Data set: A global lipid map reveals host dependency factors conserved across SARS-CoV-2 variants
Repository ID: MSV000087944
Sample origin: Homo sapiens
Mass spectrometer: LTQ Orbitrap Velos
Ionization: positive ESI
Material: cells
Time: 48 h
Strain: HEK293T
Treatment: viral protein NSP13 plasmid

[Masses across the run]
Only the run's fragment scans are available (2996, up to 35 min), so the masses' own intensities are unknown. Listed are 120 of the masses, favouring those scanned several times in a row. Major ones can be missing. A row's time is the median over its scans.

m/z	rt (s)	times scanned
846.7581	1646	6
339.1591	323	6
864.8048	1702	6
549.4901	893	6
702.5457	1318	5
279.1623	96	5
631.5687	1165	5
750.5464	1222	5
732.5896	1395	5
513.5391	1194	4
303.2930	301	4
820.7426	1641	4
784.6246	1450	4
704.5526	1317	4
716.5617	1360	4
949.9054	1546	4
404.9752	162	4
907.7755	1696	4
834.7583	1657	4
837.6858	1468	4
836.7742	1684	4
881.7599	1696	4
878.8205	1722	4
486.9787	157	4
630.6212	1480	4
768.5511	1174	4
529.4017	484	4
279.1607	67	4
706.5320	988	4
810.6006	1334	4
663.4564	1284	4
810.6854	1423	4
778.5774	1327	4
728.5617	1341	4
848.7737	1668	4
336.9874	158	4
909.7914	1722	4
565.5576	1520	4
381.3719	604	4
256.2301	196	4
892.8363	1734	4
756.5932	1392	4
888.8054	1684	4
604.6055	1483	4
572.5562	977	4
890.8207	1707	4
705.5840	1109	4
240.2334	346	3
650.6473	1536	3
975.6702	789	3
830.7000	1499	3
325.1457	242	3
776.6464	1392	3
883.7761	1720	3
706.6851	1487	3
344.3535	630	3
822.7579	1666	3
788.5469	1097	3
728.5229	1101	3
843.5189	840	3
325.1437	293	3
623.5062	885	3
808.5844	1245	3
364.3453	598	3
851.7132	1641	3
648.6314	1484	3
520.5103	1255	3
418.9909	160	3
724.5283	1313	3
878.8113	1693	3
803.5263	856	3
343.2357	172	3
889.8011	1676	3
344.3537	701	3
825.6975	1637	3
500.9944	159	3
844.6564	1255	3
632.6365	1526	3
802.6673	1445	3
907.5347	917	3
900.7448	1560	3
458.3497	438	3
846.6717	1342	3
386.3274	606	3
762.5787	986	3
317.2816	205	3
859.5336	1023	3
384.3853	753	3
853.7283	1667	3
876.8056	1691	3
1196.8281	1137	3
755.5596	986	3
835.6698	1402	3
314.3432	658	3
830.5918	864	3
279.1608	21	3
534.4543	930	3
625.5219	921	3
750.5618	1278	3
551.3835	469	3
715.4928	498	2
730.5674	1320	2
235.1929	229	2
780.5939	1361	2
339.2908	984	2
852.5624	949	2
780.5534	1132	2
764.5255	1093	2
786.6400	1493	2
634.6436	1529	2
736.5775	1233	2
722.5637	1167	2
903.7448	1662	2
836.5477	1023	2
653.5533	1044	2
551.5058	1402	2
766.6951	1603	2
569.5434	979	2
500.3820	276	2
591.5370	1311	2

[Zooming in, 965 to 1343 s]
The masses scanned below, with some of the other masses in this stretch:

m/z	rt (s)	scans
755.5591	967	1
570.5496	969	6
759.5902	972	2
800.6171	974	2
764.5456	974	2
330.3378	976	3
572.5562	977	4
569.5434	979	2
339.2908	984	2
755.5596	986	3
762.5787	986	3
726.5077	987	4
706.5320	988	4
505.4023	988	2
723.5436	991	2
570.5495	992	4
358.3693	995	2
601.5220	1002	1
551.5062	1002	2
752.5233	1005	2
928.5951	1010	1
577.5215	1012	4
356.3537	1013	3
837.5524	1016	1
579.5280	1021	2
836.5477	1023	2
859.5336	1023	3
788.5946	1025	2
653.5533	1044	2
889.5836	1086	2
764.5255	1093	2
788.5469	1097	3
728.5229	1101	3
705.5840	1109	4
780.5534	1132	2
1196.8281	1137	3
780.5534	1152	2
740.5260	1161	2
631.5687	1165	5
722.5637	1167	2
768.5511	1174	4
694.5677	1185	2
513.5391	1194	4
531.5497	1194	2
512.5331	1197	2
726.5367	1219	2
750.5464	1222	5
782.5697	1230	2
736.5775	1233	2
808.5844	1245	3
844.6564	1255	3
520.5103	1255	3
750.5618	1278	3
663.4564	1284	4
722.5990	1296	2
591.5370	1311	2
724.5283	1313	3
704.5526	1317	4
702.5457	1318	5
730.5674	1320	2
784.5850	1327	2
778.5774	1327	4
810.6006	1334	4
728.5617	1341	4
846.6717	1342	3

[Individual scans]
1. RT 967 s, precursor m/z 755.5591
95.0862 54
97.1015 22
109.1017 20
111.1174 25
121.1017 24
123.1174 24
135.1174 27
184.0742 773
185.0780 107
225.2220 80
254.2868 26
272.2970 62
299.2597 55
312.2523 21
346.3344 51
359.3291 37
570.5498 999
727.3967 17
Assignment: By mass alone: 95.0862 C7H11+. Ranked ion formulas (unconfirmed): C45H75N2O7+, score 0.10.

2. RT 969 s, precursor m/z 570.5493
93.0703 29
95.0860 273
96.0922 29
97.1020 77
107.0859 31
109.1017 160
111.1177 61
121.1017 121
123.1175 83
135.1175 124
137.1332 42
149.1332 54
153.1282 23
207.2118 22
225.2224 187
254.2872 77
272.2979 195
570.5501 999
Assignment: By mass alone: 153.1282 C10H17O+, 149.1332 C11H17+, 137.1332 C10H17+, 135.1175 C10H15+, 123.1175 C9H15+, 121.1017 C9H13+, 111.1177 C8H15+, 109.1017 C8H13+, 107.0859 C8H11+, 97.1020 C7H13+, 95.0860 C7H11+, 93.0703 C7H9+.

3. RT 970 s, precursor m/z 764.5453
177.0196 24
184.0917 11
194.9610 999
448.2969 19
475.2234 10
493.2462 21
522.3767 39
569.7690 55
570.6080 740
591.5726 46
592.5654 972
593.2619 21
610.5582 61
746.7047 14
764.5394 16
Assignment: Best ion formula, uncertain: C40H79NO10P+. A better scan would help confirm this. Much of the strong signal is not assigned to this ion.

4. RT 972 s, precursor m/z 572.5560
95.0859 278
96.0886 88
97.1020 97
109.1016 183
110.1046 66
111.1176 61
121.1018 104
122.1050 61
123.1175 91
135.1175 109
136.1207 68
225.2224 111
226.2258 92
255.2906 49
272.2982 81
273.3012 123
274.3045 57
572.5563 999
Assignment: By mass alone: 135.1175 C10H15+, 123.1175 C9H15+, 121.1018 C9H13+, 111.1176 C8H15+, 109.1016 C8H13+, 97.1020 C7H13+, 95.0859 C7H11+.

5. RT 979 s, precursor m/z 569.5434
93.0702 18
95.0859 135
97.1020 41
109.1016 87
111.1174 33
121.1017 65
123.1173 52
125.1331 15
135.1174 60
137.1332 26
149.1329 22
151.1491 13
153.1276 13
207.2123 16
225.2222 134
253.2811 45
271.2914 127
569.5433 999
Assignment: By mass alone: 153.1276 C10H17O+, 151.1491 C11H19+, 149.1329 C11H17+, 137.1332 C10H17+, 135.1174 C10H15+, 125.1331 C9H17+, 123.1173 C9H15+, 121.1017 C9H13+, 111.1174 C8H15+, 109.1016 C8H13+, 97.1020 C7H13+, 95.0859 C7H11+, 93.0702 C7H9+.

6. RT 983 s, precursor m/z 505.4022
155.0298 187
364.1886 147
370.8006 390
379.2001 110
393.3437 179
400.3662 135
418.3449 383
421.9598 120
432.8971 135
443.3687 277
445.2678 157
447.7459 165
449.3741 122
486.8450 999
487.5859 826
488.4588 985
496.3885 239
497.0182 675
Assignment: Best ion formula, uncertain: C30H53N2O4+. A better scan would help confirm this. Much of the strong signal is not assigned to this ion.

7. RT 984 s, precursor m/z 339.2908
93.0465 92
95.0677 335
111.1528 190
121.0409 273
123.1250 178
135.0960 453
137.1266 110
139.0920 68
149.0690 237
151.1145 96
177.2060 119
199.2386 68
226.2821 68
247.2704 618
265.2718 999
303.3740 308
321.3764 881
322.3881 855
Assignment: Composition C21H39O3+; not identified further. A better scan would help confirm this. Much of the strong signal is not assigned to this ion.

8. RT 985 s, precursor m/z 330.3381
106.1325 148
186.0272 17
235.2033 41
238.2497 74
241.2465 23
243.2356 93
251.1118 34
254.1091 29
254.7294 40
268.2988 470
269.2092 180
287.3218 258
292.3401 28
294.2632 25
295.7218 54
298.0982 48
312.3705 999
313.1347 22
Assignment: Best ion formula, uncertain: C20H44NO2+. Much of the strong signal is not assigned to this ion.

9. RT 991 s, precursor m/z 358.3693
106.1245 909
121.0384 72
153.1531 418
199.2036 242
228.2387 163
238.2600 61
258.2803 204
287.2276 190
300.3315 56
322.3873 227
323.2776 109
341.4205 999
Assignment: Composition C22H48NO2+; not identified further. Much of the strong signal is not assigned to this ion.

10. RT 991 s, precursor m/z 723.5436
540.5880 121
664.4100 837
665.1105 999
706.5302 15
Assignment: Composition C39H77N2NaO6P+; not identified further. A better scan would help confirm this. Much of the strong signal is not assigned to this ion.

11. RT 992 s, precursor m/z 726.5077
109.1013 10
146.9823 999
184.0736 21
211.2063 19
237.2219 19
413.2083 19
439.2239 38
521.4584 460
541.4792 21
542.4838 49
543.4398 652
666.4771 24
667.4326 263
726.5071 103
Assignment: Likely formula C38H74NO8P ([M+Na]+, ion C38H74NNaO8P+). Class: Glycerophospholipids.
Peaks:
- 146.9823: C2H5NaO4P+
- 521.4584: C33H61O4+
- 543.4398: C33H60NaO4+
- 667.4326: C35H65NaO8P+ (C3H9N lost)
- 726.5071: C38H74NNaO8P+ (precursor)

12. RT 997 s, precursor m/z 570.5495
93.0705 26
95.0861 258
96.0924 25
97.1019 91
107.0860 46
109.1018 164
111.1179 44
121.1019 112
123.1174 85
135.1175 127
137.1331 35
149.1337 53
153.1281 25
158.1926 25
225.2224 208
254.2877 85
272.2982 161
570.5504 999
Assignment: Best ion formula, uncertain: C35H72NO4+. A better scan would help confirm this.
Peaks:
- 93.0705: C7H9+
- 95.0861: C7H11+
- 97.1019: C7H13+
- 107.0860: C8H11+
- 109.1018: C8H13+
- 111.1179: C8H15+
- 121.1019: C9H13+
- 123.1174: C9H15+
- 135.1175: C10H15+
- 137.1331: C10H17+
- 149.1337: C11H17+
- 153.1281: C10H17O+
- 225.2224: C15H29O+
- 570.5504: C35H72NO4+ (precursor)

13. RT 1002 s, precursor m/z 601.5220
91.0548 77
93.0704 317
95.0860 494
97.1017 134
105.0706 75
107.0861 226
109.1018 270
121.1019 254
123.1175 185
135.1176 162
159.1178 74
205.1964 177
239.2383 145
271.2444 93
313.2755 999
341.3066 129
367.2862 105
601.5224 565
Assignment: Best ion formula, uncertain: C39H69O4+.
Peaks:
- 91.0548: C7H7+
- 93.0704: C7H9+
- 95.0860: C7H11+
- 97.1017: C7H13+
- 105.0706: C8H9+
- 107.0861: C8H11+
- 109.1018: C8H13+
- 121.1019: C9H13+
- 123.1175: C9H15+
- 135.1176: C10H15+
- 159.1178: C12H15+
- 205.1964: C15H25+
- 239.2383: C16H31O+
- 313.2755: C19H37O3+
- 341.3066: C21H41O3+
- 367.2862: C22H39O4+
- 601.5224: C39H69O4+ (precursor)

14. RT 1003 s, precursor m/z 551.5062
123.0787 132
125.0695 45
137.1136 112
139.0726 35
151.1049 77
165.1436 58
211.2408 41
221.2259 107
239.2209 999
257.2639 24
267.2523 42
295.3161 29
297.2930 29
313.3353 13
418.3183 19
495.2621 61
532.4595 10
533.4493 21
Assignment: Best ion formula, uncertain: C35H67O4+. A better scan would help confirm this. Much of the strong signal is not assigned to this ion.

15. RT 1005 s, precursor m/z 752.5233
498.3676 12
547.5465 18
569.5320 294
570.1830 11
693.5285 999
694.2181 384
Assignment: Composition C40H76NNaO8P+; not identified further. A better scan would help confirm this.

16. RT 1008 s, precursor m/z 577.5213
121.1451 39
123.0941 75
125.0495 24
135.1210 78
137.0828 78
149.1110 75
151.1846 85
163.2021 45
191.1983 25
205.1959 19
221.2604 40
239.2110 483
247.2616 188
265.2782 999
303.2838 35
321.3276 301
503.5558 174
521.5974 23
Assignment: Composition C37H69O4+; not identified further. A better scan would help confirm this. Much of the strong signal is not assigned to this ion.

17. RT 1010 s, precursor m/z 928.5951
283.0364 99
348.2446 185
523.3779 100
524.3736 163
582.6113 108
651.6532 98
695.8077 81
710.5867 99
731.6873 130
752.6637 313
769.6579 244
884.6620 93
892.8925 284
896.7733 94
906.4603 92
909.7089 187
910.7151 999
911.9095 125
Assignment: Best ion formula, uncertain: C49H87NO13P+.

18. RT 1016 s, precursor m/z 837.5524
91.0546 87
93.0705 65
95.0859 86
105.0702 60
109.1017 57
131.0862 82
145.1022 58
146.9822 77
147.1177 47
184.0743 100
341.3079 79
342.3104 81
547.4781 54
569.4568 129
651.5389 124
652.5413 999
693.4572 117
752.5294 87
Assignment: Composition C46H79NO10P+; not identified further. The selected precursor is its M+1 isotope peak.

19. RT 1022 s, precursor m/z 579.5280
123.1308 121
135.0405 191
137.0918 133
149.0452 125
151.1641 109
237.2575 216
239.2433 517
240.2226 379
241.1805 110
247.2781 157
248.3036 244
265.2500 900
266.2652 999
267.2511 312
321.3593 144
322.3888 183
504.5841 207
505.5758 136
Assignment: By mass alone: 149.0452 C5H9O5+.

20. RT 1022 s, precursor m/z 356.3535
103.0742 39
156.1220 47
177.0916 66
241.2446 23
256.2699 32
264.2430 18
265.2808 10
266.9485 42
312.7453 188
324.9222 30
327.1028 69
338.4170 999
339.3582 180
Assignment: Best ion formula, uncertain: C22H46NO2+. Much of the strong signal is not assigned to this ion.

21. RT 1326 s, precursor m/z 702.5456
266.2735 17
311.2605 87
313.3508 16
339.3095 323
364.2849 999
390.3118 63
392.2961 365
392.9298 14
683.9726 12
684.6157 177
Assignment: Best ion formula, uncertain: C39H77NO7P+. A better scan would help confirm this.

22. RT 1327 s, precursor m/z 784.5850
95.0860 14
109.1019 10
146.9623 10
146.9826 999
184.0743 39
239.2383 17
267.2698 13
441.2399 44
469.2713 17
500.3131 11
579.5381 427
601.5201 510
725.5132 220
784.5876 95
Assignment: Best ion formula, uncertain: C42H84NNaO8P+. Class: Glycerophospholipids.
Peaks:
- 146.9826: C2H5NaO4P+
- 441.2399: C21H39NaO6P+
- 579.5381: C37H71O4+
- 725.5132: C39H75NaO8P+ (C3H9N lost)
- 784.5876: C42H84NNaO8P+ (precursor)

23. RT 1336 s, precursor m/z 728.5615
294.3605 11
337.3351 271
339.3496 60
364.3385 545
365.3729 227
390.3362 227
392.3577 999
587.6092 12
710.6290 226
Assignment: Best ion formula, uncertain: C41H79NO7P+. A better scan would help confirm this.

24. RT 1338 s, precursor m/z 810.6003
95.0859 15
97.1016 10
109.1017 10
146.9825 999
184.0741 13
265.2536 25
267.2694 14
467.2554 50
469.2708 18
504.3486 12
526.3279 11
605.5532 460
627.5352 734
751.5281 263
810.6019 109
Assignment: Best ion formula, uncertain: C44H86NNaO8P+. A better scan would help confirm this.
Peaks:
- 146.9825: C2H5NaO4P+
- 467.2554: C23H41NaO6P+
- 605.5532: C39H73O4+
- 627.5352: C39H72NaO4+
- 751.5281: C41H77NaO8P+ (C3H9N lost)
- 810.6019: C44H86NNaO8P+ (precursor)

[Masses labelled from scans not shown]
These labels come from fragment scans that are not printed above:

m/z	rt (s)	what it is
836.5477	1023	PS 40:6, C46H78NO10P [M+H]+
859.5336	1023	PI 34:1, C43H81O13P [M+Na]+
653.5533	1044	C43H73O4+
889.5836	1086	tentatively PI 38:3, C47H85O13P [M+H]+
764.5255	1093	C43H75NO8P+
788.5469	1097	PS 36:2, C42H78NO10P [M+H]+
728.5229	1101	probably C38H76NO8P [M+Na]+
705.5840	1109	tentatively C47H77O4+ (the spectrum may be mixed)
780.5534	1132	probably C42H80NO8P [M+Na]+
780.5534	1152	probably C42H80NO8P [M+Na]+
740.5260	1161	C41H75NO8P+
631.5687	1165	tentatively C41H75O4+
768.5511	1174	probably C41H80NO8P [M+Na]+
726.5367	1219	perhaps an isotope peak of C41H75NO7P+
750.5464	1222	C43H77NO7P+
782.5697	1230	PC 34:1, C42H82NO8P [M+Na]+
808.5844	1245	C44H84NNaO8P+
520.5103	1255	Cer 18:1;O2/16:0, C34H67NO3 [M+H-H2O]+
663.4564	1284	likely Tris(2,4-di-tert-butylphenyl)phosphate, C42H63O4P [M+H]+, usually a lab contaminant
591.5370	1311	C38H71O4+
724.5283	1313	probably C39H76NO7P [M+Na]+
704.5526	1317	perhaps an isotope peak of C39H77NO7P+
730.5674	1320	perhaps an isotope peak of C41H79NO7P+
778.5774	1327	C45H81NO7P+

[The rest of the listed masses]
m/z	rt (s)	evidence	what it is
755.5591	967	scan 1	no label
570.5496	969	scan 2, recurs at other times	no label (perhaps background, or a peak's tail)
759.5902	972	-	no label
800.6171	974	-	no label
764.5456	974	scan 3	tentatively C40H79NO10P+ (the spectrum may be mixed)
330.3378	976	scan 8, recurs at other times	tentatively C20H44NO2+ (the spectrum may be mixed) (perhaps background, or a peak's tail)
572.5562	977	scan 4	no label
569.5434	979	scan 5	no label
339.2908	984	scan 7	probably C21H39O3+ (the spectrum may be mixed)
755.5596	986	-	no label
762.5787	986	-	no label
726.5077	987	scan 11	probably C38H74NO8P [M+Na]+
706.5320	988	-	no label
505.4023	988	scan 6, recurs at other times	tentatively C30H53N2O4+ (the spectrum may be mixed) (perhaps background, or a peak's tail)
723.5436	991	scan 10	probably C39H77N2NaO6P+ (the spectrum may be mixed)
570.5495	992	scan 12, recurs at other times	tentatively C35H72NO4+ (perhaps background, or a peak's tail)
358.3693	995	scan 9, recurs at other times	probably C22H48NO2+ (the spectrum may be mixed) (perhaps background, or a peak's tail)
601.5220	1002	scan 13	tentatively C39H69O4+
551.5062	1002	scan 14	tentatively C35H67O4+ (the spectrum may be mixed)
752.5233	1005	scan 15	probably C40H76NNaO8P+
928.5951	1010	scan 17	tentatively C49H87NO13P+
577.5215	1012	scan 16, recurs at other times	probably C37H69O4+ (the spectrum may be mixed) (perhaps background, or a peak's tail)
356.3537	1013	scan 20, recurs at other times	tentatively C22H46NO2+ (the spectrum may be mixed) (perhaps background, or a peak's tail)
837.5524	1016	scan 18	perhaps an isotope peak of C46H79NO10P+
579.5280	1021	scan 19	no label
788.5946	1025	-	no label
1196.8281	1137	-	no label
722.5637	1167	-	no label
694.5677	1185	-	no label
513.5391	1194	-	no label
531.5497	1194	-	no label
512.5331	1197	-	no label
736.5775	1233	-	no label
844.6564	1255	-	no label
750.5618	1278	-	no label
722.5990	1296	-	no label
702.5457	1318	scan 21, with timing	probably [M+H]+ of the molecule that gives 724.5283 (C39H76NO7P)
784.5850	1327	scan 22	tentatively C42H84NNaO8P+
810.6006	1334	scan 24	tentatively C44H86NNaO8P+
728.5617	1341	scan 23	tentatively C41H79NO7P+
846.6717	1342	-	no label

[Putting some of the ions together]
- At 1313 s, 2 masses probably come from one molecule, C39H76NO7P: 724.5283 [M+Na]+ and 702.5457 [M+H]+.